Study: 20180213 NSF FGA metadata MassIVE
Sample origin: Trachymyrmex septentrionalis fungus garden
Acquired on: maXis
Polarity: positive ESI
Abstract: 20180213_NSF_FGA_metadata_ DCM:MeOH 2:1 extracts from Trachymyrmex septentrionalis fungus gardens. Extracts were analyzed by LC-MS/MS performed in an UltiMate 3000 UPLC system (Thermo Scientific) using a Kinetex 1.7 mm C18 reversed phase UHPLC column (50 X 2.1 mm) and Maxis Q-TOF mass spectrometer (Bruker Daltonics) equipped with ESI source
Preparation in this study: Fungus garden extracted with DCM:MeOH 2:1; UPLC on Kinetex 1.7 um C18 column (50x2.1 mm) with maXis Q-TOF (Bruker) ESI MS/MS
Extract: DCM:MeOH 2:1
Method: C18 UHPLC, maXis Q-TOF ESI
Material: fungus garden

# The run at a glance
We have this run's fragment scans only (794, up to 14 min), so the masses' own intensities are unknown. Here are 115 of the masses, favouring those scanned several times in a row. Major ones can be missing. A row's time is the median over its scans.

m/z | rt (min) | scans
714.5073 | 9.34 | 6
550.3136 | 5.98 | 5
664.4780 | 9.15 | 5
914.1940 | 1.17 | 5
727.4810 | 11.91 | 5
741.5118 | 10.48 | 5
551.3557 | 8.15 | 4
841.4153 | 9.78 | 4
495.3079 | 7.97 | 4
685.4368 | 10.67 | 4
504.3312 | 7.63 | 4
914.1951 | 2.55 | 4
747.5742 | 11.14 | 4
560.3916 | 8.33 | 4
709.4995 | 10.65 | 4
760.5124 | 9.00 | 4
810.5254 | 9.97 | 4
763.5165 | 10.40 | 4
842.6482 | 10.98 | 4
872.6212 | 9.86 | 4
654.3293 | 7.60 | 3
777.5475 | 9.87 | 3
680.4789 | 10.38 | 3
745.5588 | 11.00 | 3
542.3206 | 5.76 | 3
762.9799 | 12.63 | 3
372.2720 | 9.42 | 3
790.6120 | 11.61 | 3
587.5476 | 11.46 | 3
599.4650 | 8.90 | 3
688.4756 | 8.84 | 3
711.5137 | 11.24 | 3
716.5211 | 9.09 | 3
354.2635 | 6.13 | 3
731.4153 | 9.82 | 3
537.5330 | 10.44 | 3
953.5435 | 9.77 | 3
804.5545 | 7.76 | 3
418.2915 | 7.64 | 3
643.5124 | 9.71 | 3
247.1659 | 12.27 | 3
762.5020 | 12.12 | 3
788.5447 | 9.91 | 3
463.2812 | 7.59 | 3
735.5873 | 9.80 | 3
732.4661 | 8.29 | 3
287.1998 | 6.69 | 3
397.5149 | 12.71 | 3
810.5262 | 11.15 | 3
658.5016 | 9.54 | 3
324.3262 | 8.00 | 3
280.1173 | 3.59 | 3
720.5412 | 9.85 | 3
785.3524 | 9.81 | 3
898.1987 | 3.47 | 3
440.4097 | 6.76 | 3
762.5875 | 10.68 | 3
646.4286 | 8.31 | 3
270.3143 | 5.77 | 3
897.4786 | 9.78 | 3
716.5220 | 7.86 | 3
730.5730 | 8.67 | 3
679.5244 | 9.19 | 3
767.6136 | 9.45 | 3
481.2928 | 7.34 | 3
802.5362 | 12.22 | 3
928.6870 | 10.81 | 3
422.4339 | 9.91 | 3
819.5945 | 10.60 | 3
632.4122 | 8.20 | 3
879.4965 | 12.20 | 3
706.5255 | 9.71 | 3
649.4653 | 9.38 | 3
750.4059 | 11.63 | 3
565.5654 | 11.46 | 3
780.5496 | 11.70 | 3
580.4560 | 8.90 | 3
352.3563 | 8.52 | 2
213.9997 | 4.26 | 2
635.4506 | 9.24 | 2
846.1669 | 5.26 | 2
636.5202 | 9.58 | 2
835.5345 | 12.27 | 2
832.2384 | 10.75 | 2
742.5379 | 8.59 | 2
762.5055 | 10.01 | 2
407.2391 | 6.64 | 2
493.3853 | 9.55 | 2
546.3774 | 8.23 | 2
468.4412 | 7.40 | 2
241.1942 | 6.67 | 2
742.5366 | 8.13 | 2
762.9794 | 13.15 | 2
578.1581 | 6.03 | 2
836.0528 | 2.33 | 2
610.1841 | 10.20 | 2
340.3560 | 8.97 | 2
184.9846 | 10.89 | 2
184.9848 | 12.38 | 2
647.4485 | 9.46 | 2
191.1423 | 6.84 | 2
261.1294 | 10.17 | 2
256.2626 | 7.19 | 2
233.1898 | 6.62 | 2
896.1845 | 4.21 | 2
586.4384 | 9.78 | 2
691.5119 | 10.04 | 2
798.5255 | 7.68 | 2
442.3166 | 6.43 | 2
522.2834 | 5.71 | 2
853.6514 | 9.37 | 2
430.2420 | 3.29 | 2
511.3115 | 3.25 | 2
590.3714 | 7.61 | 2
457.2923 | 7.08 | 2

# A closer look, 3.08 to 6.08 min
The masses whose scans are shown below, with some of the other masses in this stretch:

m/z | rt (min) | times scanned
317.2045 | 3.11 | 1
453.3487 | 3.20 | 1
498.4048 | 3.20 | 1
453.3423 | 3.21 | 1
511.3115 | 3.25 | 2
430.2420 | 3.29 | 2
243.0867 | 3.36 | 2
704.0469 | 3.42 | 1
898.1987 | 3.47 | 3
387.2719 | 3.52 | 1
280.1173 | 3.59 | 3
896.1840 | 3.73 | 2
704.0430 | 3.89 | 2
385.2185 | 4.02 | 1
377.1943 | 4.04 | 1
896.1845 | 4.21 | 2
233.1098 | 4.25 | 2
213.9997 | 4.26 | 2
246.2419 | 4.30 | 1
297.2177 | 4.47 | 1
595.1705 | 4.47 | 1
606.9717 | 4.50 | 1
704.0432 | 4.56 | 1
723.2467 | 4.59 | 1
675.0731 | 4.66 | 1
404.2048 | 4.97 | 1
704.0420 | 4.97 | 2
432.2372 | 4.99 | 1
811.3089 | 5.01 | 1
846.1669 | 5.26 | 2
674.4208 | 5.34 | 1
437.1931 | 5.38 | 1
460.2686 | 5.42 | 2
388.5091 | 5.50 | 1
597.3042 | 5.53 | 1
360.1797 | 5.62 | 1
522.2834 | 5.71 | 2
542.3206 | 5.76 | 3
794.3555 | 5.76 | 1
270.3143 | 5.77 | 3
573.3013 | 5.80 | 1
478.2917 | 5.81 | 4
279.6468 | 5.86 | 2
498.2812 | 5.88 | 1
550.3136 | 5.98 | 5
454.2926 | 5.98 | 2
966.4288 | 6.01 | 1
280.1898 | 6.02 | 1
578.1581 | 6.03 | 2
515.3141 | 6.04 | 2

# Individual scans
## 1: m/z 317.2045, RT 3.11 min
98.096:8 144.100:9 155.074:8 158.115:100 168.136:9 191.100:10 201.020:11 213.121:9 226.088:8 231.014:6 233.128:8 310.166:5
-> Ion formula C15H29N2O5+; adduct and structure open. This scan alone may not settle the call. Much of the strong signal is not assigned to this ion.

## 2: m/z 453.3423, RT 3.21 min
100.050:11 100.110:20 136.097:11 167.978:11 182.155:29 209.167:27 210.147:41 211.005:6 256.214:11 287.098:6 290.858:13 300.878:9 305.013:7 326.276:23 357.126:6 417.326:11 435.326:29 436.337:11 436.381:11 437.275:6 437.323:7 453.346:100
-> Ion formula probably C24H45N4O4+. This scan alone may not settle the call.

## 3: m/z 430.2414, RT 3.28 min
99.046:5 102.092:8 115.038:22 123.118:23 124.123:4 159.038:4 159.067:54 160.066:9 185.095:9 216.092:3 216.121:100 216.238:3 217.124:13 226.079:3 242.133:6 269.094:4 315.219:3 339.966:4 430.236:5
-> [M+H]+ of C21H35NO8, probably COC(=O)CCC(=O)OCCN1C(C)(C)CC(OC(=O)CCC(=O)OC)CC1(C)C. Class: Carboxylic acids and derivatives.
Ranked candidates for C21H35NO8 [M+H]+:
  76% COC(=O)CCC(=O)OCCN1C(C)(C)CC(OC(=O)CCC(=O)OC)CC1(C)C
  24% something else
Fragment ions:
  m/z 102.092 C5H12NO+
  m/z 115.038 C5H7O3+
  m/z 123.118 C9H15+
  m/z 185.095 C13H13O+
  m/z 216.121 C10H18NO4+

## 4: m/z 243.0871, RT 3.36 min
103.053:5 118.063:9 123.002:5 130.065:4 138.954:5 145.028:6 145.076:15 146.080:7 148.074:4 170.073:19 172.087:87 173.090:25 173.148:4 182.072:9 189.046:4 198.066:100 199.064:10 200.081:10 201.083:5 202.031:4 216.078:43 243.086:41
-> [M+H]+ of C12H10N4O2: lumichrome, Cc1cc2nc3[nH]c(=O)[nH]c(=O)c3nc2cc1C. Class: Pteridines and derivatives.
Ranked candidates for C12H10N4O2 [M+H]+:
  92% lumichrome, Cc1cc2nc3[nH]c(=O)[nH]c(=O)c3nc2cc1C
  8% something else
Fragment ions:
  m/z 103.053 C8H7+ (C4H4N4O2 lost)
  m/z 130.065 C9H8N+ (C3H3N3O2 lost)
  m/z 145.028 C9H5O2+ (C3H6N4 lost)
  m/z 145.076 C9H9N2+ (C3H2N2O2 lost)
  m/z 172.087 C10H10N3+ (C2HNO2 lost)
  m/z 182.072 C11H8N3+ (CH3NO2 lost)
  m/z 198.066 C11H8N3O+ (CH3NO lost)
  m/z 200.081 C11H10N3O+ (HNCO lost)
  m/z 243.086 precursor

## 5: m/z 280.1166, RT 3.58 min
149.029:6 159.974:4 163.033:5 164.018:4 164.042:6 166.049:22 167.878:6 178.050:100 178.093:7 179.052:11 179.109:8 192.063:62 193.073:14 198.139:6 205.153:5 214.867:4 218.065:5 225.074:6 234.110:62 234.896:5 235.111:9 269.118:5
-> Ion C14H18NO5+, likely [M+H]+ of C14H17NO5; structure open.
Ranked candidates for C14H17NO5 [M+H]+:
  22% CC(C)CC(C(=O)O)N1Cc2c(O)cc(O)cc2C1=O (in silico)
  78% something else
Fragment ions:
  m/z 166.049 C8H8NO3+ (C6H10O2 lost)
  m/z 178.050 C9H8NO3+ (C5H10O2 lost)
  m/z 192.063 C10H10NO3+ (C4H8O2 lost)
  m/z 225.074 C11H13O5+ (C3H5N lost)
  m/z 234.110 C13H16NO3+ (CH2O2 lost)

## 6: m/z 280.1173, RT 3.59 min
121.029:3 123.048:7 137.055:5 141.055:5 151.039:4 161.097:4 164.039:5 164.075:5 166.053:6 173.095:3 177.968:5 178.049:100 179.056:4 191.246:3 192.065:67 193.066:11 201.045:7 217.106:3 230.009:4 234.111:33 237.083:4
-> Ion C14H18NO5+, likely [M+H]+ of C14H17NO5; structure open.
Ranked candidates for C14H17NO5 [M+H]+:
  22% CC(C)CC(C(=O)O)N1Cc2c(O)cc(O)cc2C1=O (in silico)
  78% something else
Fragment ions:
  m/z 141.055 C7H9O3+ (C7H9NO2 lost)
  m/z 151.039 C8H7O3+ (C6H11NO2 lost)
  m/z 178.049 C9H8NO3+ (C5H10O2 lost)
  m/z 192.065 C10H10NO3+ (C4H8O2 lost)
  m/z 234.111 C13H16NO3+ (CH2O2 lost)

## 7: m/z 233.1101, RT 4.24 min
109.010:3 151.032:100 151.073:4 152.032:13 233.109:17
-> [M+H]+ of C13H16N2S, probably N-Cyclohexyl-1,3-benzothiazol-2-amine, c1ccc2sc(NC3CCCCC3)nc2c1. Class: Benzothiazoles.
Ranked candidates for C13H16N2S [M+H]+:
  77% N-Cyclohexyl-1,3-benzothiazol-2-amine, c1ccc2sc(NC3CCCCC3)nc2c1
  23% something else
Fragment ions:
  m/z 151.032 C7H7N2S+ (C6H10 lost)
  m/z 233.109 precursor

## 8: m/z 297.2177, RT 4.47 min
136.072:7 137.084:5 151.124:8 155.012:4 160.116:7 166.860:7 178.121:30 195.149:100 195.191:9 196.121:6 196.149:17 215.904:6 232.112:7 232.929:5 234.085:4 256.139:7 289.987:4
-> Formula candidates: C16H29N2O3+, score 0.17.

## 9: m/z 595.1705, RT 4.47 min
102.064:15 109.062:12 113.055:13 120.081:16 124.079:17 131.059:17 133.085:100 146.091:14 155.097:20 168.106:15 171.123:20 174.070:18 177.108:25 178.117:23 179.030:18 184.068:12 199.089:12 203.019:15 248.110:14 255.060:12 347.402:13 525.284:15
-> Small ions: 146.091 C5H12N3O2+, 120.081 C8H10N+. Commonly read as 120.081 (phenylalanine immonium), though other structures fit.

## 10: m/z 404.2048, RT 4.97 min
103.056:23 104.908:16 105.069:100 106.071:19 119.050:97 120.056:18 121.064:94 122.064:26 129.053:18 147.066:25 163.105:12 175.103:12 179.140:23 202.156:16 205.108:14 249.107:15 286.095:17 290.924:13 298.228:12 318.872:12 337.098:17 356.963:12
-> Ion formula probably C22H30NO6+. This scan alone may not settle the call.
Fragment ions:
  m/z 105.069 C8H9+
  m/z 119.050 C8H7O+
  m/z 121.064 C8H9O+
  m/z 129.053 C6H9O3+
  m/z 147.066 C6H11O4+
  m/z 205.108 C9H17O5+ (C13H13NO lost)

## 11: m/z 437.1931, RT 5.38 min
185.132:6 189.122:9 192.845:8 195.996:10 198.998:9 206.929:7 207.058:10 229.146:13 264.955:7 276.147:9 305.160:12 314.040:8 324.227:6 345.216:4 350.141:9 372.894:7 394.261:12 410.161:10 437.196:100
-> Ion formula probably C24H30NaO6+. This ion alone may not settle the call.

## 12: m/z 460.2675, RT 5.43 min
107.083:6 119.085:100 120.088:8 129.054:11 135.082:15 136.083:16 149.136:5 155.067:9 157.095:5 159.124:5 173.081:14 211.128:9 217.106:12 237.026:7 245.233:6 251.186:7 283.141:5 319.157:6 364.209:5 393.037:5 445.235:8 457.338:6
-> Ion formula C26H38NO6+; adduct and structure open.
Fragment ions:
  m/z 119.085 C9H11+
  m/z 129.054 C6H9O3+
  m/z 173.081 C8H13O4+
  m/z 217.106 C10H17O5+
  m/z 251.186 C12H27O5+
  m/z 364.209 C20H30NO5+ (C6H8O lost)

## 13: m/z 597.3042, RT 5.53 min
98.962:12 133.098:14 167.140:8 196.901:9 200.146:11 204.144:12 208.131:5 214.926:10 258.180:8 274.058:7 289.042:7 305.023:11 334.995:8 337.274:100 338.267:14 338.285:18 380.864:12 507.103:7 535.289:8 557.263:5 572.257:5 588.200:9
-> A weak lead: LPI 18:2, C27H49O12P, [M+H]+.
Fragment ions:
  m/z 337.274 C21H37O3+

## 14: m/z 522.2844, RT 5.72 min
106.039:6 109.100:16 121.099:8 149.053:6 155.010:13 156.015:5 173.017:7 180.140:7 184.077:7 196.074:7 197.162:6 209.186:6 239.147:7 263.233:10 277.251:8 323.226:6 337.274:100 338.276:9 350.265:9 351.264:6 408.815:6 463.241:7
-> Ion formula probably C24H45NO9P+. Class: Glycerophospholipids.
Fragment ions:
  m/z 109.100 C8H13+
  m/z 155.010 C3H8O5P+
  m/z 239.147 C10H23O6+
  m/z 277.251 C19H33O+
  m/z 337.274 C21H37O3+ (C3H8NO6P lost)
  m/z 351.264 C18H40O4P+ (C6H5NO5 lost)
  m/z 463.241 C22H40O8P+ (C2H5NO lost)

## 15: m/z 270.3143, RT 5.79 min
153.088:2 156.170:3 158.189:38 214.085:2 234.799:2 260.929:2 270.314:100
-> Ion formula C18H40N+; adduct and structure open. Class: Organonitrogen compounds.
Fragment ions:
  m/z 158.189 C10H24N+ (C8H16 lost)
  m/z 270.314 precursor

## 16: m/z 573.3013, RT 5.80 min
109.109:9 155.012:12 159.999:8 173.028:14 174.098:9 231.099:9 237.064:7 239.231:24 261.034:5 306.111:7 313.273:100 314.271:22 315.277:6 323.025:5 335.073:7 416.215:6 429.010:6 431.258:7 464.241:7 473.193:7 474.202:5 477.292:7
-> A weak lead: LPI 16:0, C25H49O12P, [M+H]+.
Fragment ions:
  m/z 313.273 C19H37O3+
  m/z 335.073 C9H20O11P+
  m/z 431.258 C22H40O6P+

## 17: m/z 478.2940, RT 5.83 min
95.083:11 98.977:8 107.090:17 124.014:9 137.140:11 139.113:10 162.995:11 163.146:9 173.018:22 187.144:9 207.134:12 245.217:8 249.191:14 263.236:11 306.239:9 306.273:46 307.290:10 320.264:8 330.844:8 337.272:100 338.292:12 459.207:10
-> [M+H]+ of LPE 18:2, C23H44NO7P (rule-based lipid annotation).
Fragment ions:
  m/z 124.014 C2H7NO3P+
  m/z 263.236 C18H31O+
  m/z 337.272 C21H37O3+ (C2H8NO4P lost)

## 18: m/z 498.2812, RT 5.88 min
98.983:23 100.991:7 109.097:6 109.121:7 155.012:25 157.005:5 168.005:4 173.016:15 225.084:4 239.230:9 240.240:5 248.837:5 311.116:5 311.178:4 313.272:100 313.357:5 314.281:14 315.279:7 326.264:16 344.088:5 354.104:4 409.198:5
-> Ion formula C22H45NO9P+; adduct and structure open. Class: Glycerophospholipids.
Fragment ions:
  m/z 98.983 H4O4P+
  m/z 157.005 C6H6O3P+
  m/z 168.005 C3H7NO5P+
  m/z 313.272 C19H37O3+ (C3H8NO6P lost)
  m/z 409.198 C18H34O8P+ (C4H11NO lost)

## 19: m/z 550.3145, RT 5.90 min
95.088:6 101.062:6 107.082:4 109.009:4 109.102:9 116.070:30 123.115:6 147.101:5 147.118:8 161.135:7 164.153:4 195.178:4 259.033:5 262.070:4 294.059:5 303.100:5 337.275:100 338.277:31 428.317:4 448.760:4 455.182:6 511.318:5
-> Small ions: 116.070 C5H10NO2+, 109.102 C8H13+.

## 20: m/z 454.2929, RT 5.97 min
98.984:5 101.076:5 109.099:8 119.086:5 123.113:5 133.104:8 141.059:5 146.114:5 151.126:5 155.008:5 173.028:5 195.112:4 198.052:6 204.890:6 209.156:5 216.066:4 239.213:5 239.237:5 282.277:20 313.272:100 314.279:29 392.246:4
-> Level 3: LPE 16:0 | C21H44NO7P | [M+H]+. Branching and the place of the chain on the backbone are not determined.
Fragment ions:
  m/z 98.984 H4O4P+
  m/z 119.086 C9H11+
  m/z 198.052 C5H13NO5P+
  m/z 239.237 C16H31O+
  m/z 282.277 C18H36NO+ (C3H9O6P lost)
  m/z 313.272 C19H37O3+ (C2H8NO4P lost)

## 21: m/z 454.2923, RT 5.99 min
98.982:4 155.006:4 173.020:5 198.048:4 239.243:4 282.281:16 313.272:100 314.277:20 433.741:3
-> LPE 16:0, C21H44NO7P, [M+H]+; lysophosphatidylethanolamine by its class-specific fragments. The spectrum gives chain length, not branching or attachment site.
Fragment ions:
  m/z 173.020 C3H10O6P+
  m/z 313.272 C19H37O3+ (C2H8NO4P lost)

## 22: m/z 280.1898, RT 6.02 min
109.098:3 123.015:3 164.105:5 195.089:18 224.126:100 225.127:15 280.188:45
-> Ion C16H26NO3+, likely [M+H]+ of C16H25NO3; structure open. This scan alone may not settle the call.
Ranked candidates for C16H25NO3 [M+H]+:
  13% Axomadol, COc1cccc(C2(O)CC(O)CCC2CN(C)C)c1
  87% something else
Fragment ions:
  m/z 164.105 C10H14NO+ (C6H12O2 lost)
  m/z 224.126 C12H18NO3+ (C4H8 lost)
  m/z 280.188 precursor

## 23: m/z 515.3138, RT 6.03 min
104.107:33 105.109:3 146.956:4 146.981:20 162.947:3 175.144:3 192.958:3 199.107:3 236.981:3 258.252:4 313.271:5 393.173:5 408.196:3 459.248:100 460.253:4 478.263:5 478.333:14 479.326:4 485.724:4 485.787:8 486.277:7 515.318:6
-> Mass differences fit C4H8 to 459.248. Small ions: 104.107 C5H14NO+. Commonly read as 104.107 (choline), though other structures fit.

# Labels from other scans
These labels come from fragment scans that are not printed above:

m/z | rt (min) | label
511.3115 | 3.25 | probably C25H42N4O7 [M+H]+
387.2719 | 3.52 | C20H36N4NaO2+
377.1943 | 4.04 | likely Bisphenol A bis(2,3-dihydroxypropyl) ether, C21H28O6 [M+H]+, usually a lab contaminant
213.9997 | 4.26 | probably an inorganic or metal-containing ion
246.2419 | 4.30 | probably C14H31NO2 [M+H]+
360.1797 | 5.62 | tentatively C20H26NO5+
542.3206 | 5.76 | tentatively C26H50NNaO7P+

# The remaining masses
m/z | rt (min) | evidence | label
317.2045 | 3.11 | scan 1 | probably C15H29N2O5+ (the spectrum may be mixed)
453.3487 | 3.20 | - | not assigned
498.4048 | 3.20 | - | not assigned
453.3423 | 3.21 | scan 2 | tentatively C24H45N4O4+
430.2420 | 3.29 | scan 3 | likely COC(=O)CCC(=O)OCCN1C(C)(C)CC(OC(=O)CCC(=O)OC)CC1(C)C, C21H35NO8 [M+H]+, usually a lab contaminant
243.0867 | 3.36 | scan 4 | lumichrome, C12H10N4O2 [M+H]+
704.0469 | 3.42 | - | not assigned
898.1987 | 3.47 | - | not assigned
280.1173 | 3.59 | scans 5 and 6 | probably C14H17NO5 [M+H]+
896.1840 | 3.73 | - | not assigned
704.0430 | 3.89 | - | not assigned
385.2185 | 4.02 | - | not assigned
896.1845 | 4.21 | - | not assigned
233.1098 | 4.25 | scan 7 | likely N-Cyclohexyl-1,3-benzothiazol-2-amine, C13H16N2S [M+H]+, usually a lab contaminant
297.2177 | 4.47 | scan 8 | not assigned
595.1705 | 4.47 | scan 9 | not assigned
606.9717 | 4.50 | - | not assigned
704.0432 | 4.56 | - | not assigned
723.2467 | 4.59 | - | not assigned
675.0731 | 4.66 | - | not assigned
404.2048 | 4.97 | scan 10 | tentatively C22H30NO6+
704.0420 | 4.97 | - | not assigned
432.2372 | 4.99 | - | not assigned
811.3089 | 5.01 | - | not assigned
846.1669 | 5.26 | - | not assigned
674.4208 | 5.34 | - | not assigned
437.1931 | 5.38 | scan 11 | tentatively C24H30NaO6+
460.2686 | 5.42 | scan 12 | C26H38NO6+
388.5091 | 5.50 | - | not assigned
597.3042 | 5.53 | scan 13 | tentatively LPI 18:2, C27H49O12P [M+H]+
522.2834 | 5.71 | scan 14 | tentatively C24H45NO9P+
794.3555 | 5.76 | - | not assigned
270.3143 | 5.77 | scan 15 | C18H40N+
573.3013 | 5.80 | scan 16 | tentatively LPI 16:0, C25H49O12P [M+H]+
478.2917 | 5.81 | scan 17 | LPE 18:2, C23H44NO7P [M+H]+
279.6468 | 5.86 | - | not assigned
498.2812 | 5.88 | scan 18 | C22H45NO9P+
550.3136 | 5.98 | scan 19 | not assigned
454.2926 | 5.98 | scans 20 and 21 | LPE 16:0, C21H44NO7P [M+H]+
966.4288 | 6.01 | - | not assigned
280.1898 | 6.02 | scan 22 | probably C16H25NO3 [M+H]+
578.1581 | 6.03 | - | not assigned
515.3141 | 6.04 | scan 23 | not assigned